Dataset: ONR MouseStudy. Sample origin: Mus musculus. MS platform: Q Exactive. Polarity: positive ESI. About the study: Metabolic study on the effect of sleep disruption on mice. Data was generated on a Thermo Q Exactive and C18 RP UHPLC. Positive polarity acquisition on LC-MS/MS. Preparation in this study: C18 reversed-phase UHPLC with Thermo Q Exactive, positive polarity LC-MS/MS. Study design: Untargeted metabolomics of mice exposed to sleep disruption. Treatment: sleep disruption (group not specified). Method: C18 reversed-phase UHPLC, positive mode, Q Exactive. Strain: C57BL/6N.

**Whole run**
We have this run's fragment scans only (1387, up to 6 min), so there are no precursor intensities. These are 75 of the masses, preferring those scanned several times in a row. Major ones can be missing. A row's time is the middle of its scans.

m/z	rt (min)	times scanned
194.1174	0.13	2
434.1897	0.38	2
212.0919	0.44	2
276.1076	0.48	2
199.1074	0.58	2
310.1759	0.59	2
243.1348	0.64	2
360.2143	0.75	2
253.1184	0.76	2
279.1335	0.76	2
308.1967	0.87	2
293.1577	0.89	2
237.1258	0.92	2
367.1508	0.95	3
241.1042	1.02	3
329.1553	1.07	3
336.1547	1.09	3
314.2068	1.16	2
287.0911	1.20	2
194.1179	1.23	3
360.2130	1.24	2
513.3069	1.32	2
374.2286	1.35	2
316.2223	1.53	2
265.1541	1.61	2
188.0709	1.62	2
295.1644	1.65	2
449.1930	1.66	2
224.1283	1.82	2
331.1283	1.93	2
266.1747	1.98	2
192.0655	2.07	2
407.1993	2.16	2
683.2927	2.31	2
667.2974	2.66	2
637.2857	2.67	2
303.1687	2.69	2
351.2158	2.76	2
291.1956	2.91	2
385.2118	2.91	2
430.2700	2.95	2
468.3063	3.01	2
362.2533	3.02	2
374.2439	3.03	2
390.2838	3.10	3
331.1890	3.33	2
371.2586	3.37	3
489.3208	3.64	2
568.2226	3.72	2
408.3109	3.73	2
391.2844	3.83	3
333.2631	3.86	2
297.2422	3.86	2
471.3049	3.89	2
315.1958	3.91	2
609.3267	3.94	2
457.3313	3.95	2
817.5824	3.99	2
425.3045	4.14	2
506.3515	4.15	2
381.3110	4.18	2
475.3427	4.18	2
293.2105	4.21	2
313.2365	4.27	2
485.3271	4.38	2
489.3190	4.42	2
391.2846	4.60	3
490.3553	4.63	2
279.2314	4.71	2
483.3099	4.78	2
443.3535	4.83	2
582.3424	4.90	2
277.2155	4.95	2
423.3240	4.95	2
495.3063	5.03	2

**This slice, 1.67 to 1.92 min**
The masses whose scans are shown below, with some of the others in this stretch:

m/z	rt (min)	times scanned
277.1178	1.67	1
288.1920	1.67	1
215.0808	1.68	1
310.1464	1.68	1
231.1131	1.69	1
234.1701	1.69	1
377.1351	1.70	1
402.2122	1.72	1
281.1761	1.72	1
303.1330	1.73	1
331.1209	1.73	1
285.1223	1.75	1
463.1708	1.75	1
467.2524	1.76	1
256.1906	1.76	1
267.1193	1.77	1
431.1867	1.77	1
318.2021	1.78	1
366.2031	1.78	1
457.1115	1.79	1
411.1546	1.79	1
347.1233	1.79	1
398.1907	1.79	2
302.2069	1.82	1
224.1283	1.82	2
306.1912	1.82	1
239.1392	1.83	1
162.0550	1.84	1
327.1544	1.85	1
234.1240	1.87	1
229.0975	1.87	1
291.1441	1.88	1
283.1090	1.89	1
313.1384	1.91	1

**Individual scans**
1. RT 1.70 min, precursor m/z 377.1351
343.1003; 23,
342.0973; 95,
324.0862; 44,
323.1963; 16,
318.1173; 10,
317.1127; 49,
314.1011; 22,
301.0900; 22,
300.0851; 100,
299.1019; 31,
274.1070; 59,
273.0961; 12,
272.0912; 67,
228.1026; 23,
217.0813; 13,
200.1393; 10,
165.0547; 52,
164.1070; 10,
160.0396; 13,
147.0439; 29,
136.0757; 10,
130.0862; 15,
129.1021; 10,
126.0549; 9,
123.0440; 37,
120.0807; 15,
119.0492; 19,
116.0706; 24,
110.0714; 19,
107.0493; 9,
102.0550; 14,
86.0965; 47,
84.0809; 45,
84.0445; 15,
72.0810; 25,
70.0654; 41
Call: Mass differences fit H2O + NH3 to 342.0973, C2H4O2 to 317.1127. By mass alone: 120.0807 C8H10N+, 116.0706 C5H10NO2+, 102.0550 C4H8NO2+, 86.0965 C5H12N+, 84.0809 C5H10N+, 84.0445 C4H6NO+, 72.0810 C4H10N+, 70.0654 C4H8N+. Possible markers: 86.0965 (leucine or isoleucine immonium), 84.0809 (lysine or pipecolate immonium), 70.0654 (proline immonium). Ranked ion formulas (unconfirmed): C18H21N2O7+ 0.16. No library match.

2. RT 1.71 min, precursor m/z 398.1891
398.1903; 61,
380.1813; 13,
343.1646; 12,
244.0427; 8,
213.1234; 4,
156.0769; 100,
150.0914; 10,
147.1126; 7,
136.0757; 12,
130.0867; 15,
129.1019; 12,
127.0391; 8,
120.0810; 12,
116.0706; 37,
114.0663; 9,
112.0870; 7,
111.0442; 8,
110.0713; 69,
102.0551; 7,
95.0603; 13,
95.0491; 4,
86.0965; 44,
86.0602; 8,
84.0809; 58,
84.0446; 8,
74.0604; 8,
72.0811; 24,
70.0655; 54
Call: Tentative composition C18H28N3O7+.
Assigned peaks:
- 70.0655: C4H8N+
- 72.0811: C4H10N+
- 74.0604: C3H8NO+
- 84.0446: C4H6NO+
- 84.0809: C5H10N+
- 86.0602: C4H8NO+
- 86.0965: C5H12N+
- 95.0491: C6H7O+
- 95.0603: C5H7N2+
- 102.0551: C4H8NO2+
- 110.0713: C5H8N3+
- 111.0442: C6H7O2+
- 112.0870: C5H10N3+
- 114.0663: C4H8N3O+
- 116.0706: C5H10NO2+
- 120.0810: C8H10N+
- 127.0391: C6H7O3+
- 129.1019: C6H13N2O+
- 130.0867: C6H12NO2+
- 136.0757: C8H10NO+
- 147.1126: C6H15N2O2+
- 150.0914: C9H12NO+
- 156.0769: C6H10N3O2+
- 213.1234: C10H17N2O3+
- 343.1646: C16H25NO7+•
- 380.1813: C18H26N3O6+ (loss of H2O)
- 398.1903: C18H28N3O7+ precursor

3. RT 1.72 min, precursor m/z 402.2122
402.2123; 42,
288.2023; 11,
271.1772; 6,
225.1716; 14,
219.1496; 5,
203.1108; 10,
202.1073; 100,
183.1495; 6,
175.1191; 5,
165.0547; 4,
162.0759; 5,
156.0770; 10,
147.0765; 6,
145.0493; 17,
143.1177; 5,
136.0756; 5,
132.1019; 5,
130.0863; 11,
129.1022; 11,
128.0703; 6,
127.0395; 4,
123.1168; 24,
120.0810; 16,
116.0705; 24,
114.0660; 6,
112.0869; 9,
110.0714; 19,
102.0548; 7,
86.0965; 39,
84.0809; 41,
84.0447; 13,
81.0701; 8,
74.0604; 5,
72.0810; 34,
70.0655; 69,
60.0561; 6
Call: Ion C19H32NO8+, likely [M+H]+ of C19H31NO8; structure open. This scan alone may not settle the call.
Chance of each structure for C19H31NO8 [M+H]+:
- CC1(C)CC(OC(=O)CCC(=O)O)CC(C)(C)N1CCOC(=O)CCC(=O)O (in silico), p=0.18
- none of these, p=0.82
Assigned peaks:
- 70.0655: C4H8N+
- 72.0810: C4H10N+
- 74.0604: C3H8NO+
- 81.0701: C6H9+
- 84.0447: C4H6NO+
- 84.0809: C5H10N+
- 86.0965: C5H12N+
- 102.0548: C4H8NO2+
- 116.0705: C5H10NO2+
- 120.0810: C8H10N+
- 123.1168: C9H15+
- 127.0395: C6H7O3+
- 128.0703: C6H10NO2+
- 130.0863: C6H12NO2+
- 132.1019: C6H14NO2+
- 136.0756: C8H10NO+
- 145.0493: C6H9O4+
- 162.0759: C6H12NO4+
- 165.0547: C9H9O3+
- 202.1073: C9H16NO4+
- 402.2123: C19H32NO8+ precursor

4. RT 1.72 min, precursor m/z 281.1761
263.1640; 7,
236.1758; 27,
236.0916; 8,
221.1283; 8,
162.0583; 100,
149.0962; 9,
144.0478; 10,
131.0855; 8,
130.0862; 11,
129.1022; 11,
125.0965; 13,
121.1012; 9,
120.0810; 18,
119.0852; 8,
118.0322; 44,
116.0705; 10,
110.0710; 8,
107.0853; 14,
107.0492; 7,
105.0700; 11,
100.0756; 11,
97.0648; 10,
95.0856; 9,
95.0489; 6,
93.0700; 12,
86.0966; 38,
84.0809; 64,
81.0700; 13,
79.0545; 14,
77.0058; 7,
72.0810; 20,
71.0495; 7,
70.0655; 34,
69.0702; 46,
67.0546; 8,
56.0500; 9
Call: By mass alone: 131.0855 C10H11+, 125.0965 C8H13O+, 120.0810 C8H10N+, 119.0852 C9H11+, 110.0710 C5H8N3+, 107.0853 C8H11+, 105.0700 C8H9+, 95.0856 C7H11+, 93.0700 C7H9+, 84.0809 C5H10N+, 81.0700 C6H9+, 79.0545 C6H7+, 72.0810 C4H10N+, 71.0495 C4H7O+, 70.0655 C4H8N+, 69.0702 C5H9+, 67.0546 C5H7+, 56.0500 C3H6N+. Possible markers: 120.0810 (phenylalanine immonium), 84.0809 (lysine or pipecolate immonium), 70.0655 (proline immonium). Formula: undetermined. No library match.

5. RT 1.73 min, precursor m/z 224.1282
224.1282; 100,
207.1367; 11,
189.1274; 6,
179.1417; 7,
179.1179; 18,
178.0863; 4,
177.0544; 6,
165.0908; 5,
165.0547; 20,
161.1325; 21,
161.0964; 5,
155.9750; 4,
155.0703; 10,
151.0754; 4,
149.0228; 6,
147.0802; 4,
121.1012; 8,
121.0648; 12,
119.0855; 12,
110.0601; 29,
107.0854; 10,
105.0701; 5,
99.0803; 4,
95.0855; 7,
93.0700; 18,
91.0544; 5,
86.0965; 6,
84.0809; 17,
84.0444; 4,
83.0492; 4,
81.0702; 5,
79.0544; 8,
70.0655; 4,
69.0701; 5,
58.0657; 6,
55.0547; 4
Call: Tentative composition C12H18NO3+.
Assigned peaks:
- 55.0547: C4H7+
- 58.0657: C3H8N+
- 69.0701: C5H9+
- 70.0655: C4H8N+
- 79.0544: C6H7+
- 81.0702: C6H9+
- 83.0492: C5H7O+
- 84.0444: C4H6NO+
- 84.0809: C5H10N+
- 86.0965: C5H12N+
- 91.0544: C7H7+
- 93.0700: C7H9+
- 95.0855: C7H11+
- 99.0803: C6H11O+
- 105.0701: C8H9+
- 107.0854: C8H11+
- 110.0601: C6H8NO+
- 119.0855: C9H11+
- 121.0648: C8H9O+
- 147.0802: C10H11O+ (loss of C2H7NO2)
- 151.0754: C9H11O2+ (loss of C3H7NO)
- 155.0703: C8H11O3+ (loss of C4H7N)
- 161.0964: C11H13O+ (loss of CH5NO2)
- 165.0547: C9H9O3+ (loss of C3H9N)
- 165.0908: C10H13O2+ (loss of C2H5NO)
- 178.0863: C10H12NO2+ (loss of C2H6O)
- 224.1282: C12H18NO3+ precursor

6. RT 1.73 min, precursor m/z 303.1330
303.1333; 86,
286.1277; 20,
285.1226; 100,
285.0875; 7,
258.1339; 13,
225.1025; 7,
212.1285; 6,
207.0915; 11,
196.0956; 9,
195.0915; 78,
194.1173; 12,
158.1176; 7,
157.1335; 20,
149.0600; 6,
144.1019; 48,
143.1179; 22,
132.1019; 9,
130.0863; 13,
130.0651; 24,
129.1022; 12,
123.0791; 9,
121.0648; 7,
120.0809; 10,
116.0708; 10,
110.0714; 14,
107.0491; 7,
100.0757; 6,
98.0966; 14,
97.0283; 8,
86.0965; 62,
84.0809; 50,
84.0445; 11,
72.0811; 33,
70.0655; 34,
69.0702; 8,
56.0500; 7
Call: Tentative composition C16H19N2O4+. This scan alone may not settle the call.
Assigned peaks:
- 56.0500: C3H6N+
- 69.0702: C5H9+
- 70.0655: C4H8N+
- 72.0811: C4H10N+
- 84.0445: C4H6NO+
- 84.0809: C5H10N+
- 86.0965: C5H12N+
- 97.0283: C5H5O2+
- 98.0966: C6H12N+
- 100.0757: C5H10NO+
- 107.0491: C7H7O+
- 116.0708: C5H10NO2+
- 120.0809: C8H10N+
- 121.0648: C8H9O+
- 129.1022: C6H13N2O+
- 130.0651: C9H8N+
- 130.0863: C6H12NO2+
- 132.1019: C6H14NO2+
- 144.1019: C7H14NO2+
- 149.0600: C9H9O2+
- 194.1173: C11H16NO2+
- 195.0915: C13H11N2+
- 207.0915: C14H11N2+
- 225.1025: C14H13N2O+ (loss of C2H6O3)
- 285.1226: C16H17N2O3+ (loss of H2O)
- 303.1333: C16H19N2O4+ precursor

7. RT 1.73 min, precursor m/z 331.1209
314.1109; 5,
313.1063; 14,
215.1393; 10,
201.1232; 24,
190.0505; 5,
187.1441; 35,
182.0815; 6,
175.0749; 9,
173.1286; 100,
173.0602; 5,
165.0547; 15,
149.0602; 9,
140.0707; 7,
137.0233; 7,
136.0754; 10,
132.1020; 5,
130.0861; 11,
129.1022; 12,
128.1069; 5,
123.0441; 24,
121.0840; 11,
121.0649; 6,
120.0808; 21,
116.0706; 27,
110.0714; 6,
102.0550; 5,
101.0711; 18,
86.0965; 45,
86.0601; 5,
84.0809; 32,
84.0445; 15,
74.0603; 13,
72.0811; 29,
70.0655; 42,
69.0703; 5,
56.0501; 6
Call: By mass alone: 120.0808 C8H10N+, 116.0706 C5H10NO2+, 101.0711 C4H9N2O+, 86.0965 C5H12N+, 84.0809 C5H10N+, 84.0445 C4H6NO+, 74.0603 C3H8NO+, 72.0811 C4H10N+, 70.0655 C4H8N+, 56.0501 C3H6N+. Possible markers: 120.0808 (phenylalanine immonium), 86.0965 (leucine or isoleucine immonium), 84.0809 (lysine or pipecolate immonium). Formula: undetermined. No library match.

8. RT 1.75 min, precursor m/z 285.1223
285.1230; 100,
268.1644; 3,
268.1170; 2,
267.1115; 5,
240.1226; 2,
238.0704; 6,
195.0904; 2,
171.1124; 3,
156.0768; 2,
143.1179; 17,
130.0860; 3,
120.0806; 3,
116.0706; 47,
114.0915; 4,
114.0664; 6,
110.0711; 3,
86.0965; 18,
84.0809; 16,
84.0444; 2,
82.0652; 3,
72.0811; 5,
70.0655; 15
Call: Ion C14H18N2NaO3+, likely [M+Na]+ of C14H18N2O3; structure open. Class: Carboxylic acids and derivatives.
Chance of each structure for C14H18N2O3 [M+Na]+:
- Prolylyphenylalanine, O=C(O)C(Cc1ccccc1)NC(=O)C1CCCN1, p=0.20
- none of these, p=0.80
Assigned peaks:
- 70.0655: C4H8N+
- 72.0811: C4H10N+
- 82.0652: C5H8N+
- 84.0444: C4H6NO+
- 84.0809: C5H10N+
- 86.0965: C5H12N+
- 114.0915: C6H12NO+
- 116.0706: C5H10NO2+
- 120.0806: C8H10N+
- 130.0860: C6H12NO2+
- 143.1179: C7H15N2O+
- 171.1124: C8H15N2O2+
- 195.0904: C11H12N2Na+ (loss of C3H6O3)
- 267.1115: C14H16N2NaO2+ (loss of H2O)
- 285.1230: C14H18N2NaO3+ precursor

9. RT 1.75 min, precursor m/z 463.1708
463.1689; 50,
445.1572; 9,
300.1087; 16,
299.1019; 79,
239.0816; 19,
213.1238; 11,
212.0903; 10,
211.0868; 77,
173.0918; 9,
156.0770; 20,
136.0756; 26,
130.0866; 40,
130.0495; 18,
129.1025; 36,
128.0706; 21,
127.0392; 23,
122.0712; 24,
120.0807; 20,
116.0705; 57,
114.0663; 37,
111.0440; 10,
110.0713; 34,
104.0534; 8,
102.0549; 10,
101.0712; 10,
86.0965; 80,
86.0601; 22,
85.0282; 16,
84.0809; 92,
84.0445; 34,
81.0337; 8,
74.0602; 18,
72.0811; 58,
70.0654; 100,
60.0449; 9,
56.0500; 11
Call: By mass alone: 173.0918 C7H13N2O3+, 130.0866 C6H12NO2+, 130.0495 C5H8NO3+, 129.1025 C6H13N2O+, 120.0807 C8H10N+, 116.0705 C5H10NO2+, 102.0549 C4H8NO2+, 101.0712 C4H9N2O+, 86.0965 C5H12N+, 86.0601 C4H8NO+, 85.0282 C4H5O2+, 84.0809 C5H10N+, 84.0445 C4H6NO+, 74.0602 C3H8NO+, 72.0811 C4H10N+, 70.0654 C4H8N+, 60.0449 C2H6NO+, 56.0500 C3H6N+. Possible markers: 120.0807 (phenylalanine immonium), 86.0965 (leucine or isoleucine immonium), 84.0809 (lysine or pipecolate immonium). Formula: undetermined. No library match.

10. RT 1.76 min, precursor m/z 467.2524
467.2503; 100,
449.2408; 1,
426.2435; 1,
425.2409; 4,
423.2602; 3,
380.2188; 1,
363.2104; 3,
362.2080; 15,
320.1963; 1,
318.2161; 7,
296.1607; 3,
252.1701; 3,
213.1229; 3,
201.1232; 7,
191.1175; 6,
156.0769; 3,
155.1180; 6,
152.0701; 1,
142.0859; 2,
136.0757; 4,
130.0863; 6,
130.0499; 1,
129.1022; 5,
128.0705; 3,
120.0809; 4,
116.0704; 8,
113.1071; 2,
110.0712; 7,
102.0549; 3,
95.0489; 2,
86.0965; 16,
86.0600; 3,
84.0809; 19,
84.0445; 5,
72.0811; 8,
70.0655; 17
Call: Tentative composition C22H35N4O7+.
Assigned peaks:
- 70.0655: C4H8N+
- 72.0811: C4H10N+
- 84.0445: C4H6NO+
- 84.0809: C5H10N+
- 86.0600: C4H8NO+
- 86.0965: C5H12N+
- 95.0489: C6H7O+
- 102.0549: C4H8NO2+
- 110.0712: C5H8N3+
- 113.1071: C6H13N2+
- 116.0704: C5H10NO2+
- 120.0809: C8H10N+
- 128.0705: C6H10NO2+
- 129.1022: C6H13N2O+
- 130.0499: C5H8NO3+
- 130.0863: C6H12NO2+
- 136.0757: C8H10NO+
- 142.0859: C7H12NO2+
- 152.0701: C8H10NO2+
- 155.1180: C8H15N2O+
- 156.0769: C6H10N3O2+
- 191.1175: C11H15N2O+
- 201.1232: C9H17N2O3+
- 213.1229: C10H17N2O3+
- 252.1701: C13H22N3O2+
- 296.1607: C14H22N3O4+
- 318.2161: C18H28N3O2+
- 320.1963: C17H26N3O3+
- 362.2080: C19H28N3O4+
- 380.2188: C19H30N3O5+ (loss of C3H5NO2)
- 423.2602: C21H35N4O5+ (loss of CO2)
- 425.2409: C20H33N4O6+ (loss of C2H2O)
- 449.2408: C22H33N4O6+ (loss of H2O)
- 467.2503: C22H35N4O7+ precursor

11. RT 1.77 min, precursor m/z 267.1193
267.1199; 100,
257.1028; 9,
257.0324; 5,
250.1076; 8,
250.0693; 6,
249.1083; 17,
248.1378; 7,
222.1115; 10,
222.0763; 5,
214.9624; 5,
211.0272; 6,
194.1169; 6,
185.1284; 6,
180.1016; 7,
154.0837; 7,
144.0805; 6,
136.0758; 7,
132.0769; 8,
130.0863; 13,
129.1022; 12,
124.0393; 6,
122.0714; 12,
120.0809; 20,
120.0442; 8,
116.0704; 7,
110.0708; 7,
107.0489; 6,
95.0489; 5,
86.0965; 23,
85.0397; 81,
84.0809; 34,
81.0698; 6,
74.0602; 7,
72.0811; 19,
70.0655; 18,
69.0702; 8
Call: Mass differences fit H2O to 249.1083. By mass alone: 116.0704 C5H10NO2+, 110.0708 C5H8N3+, 85.0397 C3H5N2O+, 81.0698 C6H9+, 74.0602 C3H8NO+, 72.0811 C4H10N+, 70.0655 C4H8N+, 69.0702 C5H9+. Possible markers: 70.0655 (proline immonium). Ranked ion formulas (unconfirmed): C10H15N6O3+ 0.43; C9H19N2O7+ 0.09. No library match.

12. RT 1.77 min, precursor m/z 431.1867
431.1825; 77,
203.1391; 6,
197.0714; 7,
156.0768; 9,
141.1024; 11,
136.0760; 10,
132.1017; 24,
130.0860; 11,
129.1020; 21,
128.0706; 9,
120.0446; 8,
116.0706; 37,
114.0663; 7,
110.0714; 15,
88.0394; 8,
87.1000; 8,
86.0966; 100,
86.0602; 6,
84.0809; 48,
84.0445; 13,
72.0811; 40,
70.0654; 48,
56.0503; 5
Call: By mass alone: 136.0760 C8H10NO+, 116.0706 C5H10NO2+, 88.0394 C3H6NO2+, 86.0966 C5H12N+, 86.0602 C4H8NO+, 84.0809 C5H10N+, 84.0445 C4H6NO+, 72.0811 C4H10N+, 70.0654 C4H8N+, 56.0503 C3H6N+. Possible markers: 86.0966 (leucine or isoleucine immonium), 84.0809 (lysine or pipecolate immonium), 70.0654 (proline immonium). Formula: undetermined. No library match.

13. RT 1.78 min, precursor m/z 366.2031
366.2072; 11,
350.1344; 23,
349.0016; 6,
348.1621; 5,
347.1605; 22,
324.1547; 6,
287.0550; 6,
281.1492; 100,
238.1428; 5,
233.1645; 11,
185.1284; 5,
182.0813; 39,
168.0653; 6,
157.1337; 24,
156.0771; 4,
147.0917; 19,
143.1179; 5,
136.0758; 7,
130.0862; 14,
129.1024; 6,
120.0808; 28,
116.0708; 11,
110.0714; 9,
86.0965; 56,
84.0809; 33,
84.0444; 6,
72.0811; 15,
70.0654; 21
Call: Ion C18H28N3O5+, likely [M+H]+ of C18H27N3O5; structure open.
Assigned peaks:
- 70.0654: C4H8N+
- 72.0811: C4H10N+
- 84.0444: C4H6NO+
- 84.0809: C5H10N+
- 86.0965: C5H12N+
- 110.0714: C5H8N3+
- 116.0708: C5H10NO2+
- 120.0808: C8H10N+
- 129.1024: C6H13N2O+
- 130.0862: C6H12NO2+
- 136.0758: C8H10NO+
- 143.1179: C7H15N2O+
- 147.0917: C9H11N2+
- 156.0771: C6H10N3O2+
- 157.1337: C8H17N2O+
- 168.0653: C8H10NO3+
- 182.0813: C9H12NO3+
- 185.1284: C9H17N2O2+
- 233.1645: C14H21N2O+
- 238.1428: C13H20NO3+
- 281.1492: C14H21N2O4+ (loss of C4H7NO)
- 324.1547: C15H22N3O5+ (loss of C3H6)

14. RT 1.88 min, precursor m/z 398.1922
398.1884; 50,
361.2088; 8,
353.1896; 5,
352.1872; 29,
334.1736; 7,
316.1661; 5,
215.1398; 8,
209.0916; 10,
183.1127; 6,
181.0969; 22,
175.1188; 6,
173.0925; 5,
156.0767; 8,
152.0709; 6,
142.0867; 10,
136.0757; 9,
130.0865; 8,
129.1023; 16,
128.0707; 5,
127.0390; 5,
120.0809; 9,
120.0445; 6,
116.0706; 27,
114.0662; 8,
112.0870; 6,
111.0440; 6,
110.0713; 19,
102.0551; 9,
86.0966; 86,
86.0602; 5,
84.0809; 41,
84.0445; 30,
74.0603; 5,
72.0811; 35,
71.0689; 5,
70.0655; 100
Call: Mass differences fit CH2O2 to 352.1872. Ranked ion formulas (unconfirmed): C18H28N3O7+ 0.74. Top candidate: [M+H]+ of C18H27N3O7. Under C18H28N3O7+: fragments: 352.1872 C17H26N3O5+, 316.1661 C17H22N3O3+, 215.1398 C10H19N2O3+, 209.0916 C10H13N2O3+, 183.1127 C9H15N2O2+, 181.0969 C9H13N2O2+, 173.0925 C7H13N2O3+, 156.0767 C6H10N3O2+, 152.0709 C8H10NO2+, 142.0867 C7H12NO2+, 136.0757 C8H10NO+, 130.0865 C6H12NO2+, 129.1023 C6H13N2O+, 128.0707 C6H10NO2+, 127.0390 C6H7O3+, 120.0809 C8H10N+, 120.0445 C7H6NO+, 116.0706 C5H10NO2+, 114.0662 C4H8N3O+, 112.0870 C5H10N3+, 111.0440 C6H7O2+, 110.0713 C5H8N3+, 102.0551 C4H8NO2+, 86.0966 C5H12N+, 86.0602 C4H8NO+, 84.0809 C5H10N+, 84.0445 C4H6NO+, 74.0603 C3H8NO+, 72.0811 C4H10N+, 70.0655 C4H8N+. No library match.

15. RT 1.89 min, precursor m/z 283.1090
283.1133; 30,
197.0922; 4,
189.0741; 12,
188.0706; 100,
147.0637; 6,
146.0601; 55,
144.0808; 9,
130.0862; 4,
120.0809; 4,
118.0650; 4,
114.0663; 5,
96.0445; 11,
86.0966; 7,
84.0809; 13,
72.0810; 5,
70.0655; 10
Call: By mass alone: 144.0808 C10H10N+, 86.0966 C5H12N+, 84.0809 C5H10N+, 70.0655 C4H8N+. Ranked ion formulas (unconfirmed): C16H15N2O3+ 0.17. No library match.

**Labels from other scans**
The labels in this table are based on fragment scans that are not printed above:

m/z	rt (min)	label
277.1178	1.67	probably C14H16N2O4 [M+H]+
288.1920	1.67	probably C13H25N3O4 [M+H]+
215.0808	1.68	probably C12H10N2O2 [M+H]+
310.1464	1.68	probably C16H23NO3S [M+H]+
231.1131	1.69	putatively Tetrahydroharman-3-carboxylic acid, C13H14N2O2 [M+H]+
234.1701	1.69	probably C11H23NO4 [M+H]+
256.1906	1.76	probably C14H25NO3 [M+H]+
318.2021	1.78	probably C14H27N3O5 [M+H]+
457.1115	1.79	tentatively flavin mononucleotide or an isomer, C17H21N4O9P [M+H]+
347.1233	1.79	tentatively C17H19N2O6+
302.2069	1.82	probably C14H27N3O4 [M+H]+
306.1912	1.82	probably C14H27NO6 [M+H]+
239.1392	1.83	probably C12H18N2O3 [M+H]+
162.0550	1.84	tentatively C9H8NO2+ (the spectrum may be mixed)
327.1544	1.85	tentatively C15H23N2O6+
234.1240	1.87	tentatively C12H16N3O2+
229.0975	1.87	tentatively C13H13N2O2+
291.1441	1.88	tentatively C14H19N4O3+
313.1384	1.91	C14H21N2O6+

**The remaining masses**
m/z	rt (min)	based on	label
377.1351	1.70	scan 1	unlabelled
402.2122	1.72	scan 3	probably C19H31NO8 [M+H]+
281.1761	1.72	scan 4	unlabelled
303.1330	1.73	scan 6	tentatively C16H19N2O4+
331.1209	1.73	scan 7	unlabelled
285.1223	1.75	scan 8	probably C14H18N2O3 [M+Na]+
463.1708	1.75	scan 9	unlabelled
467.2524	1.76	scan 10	tentatively C22H35N4O7+
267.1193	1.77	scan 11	unlabelled
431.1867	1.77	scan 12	unlabelled
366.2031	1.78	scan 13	probably C18H27N3O5 [M+H]+
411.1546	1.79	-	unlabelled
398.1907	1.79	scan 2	tentatively C18H28N3O7+
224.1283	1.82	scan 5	tentatively C12H18NO3+
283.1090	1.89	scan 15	unlabelled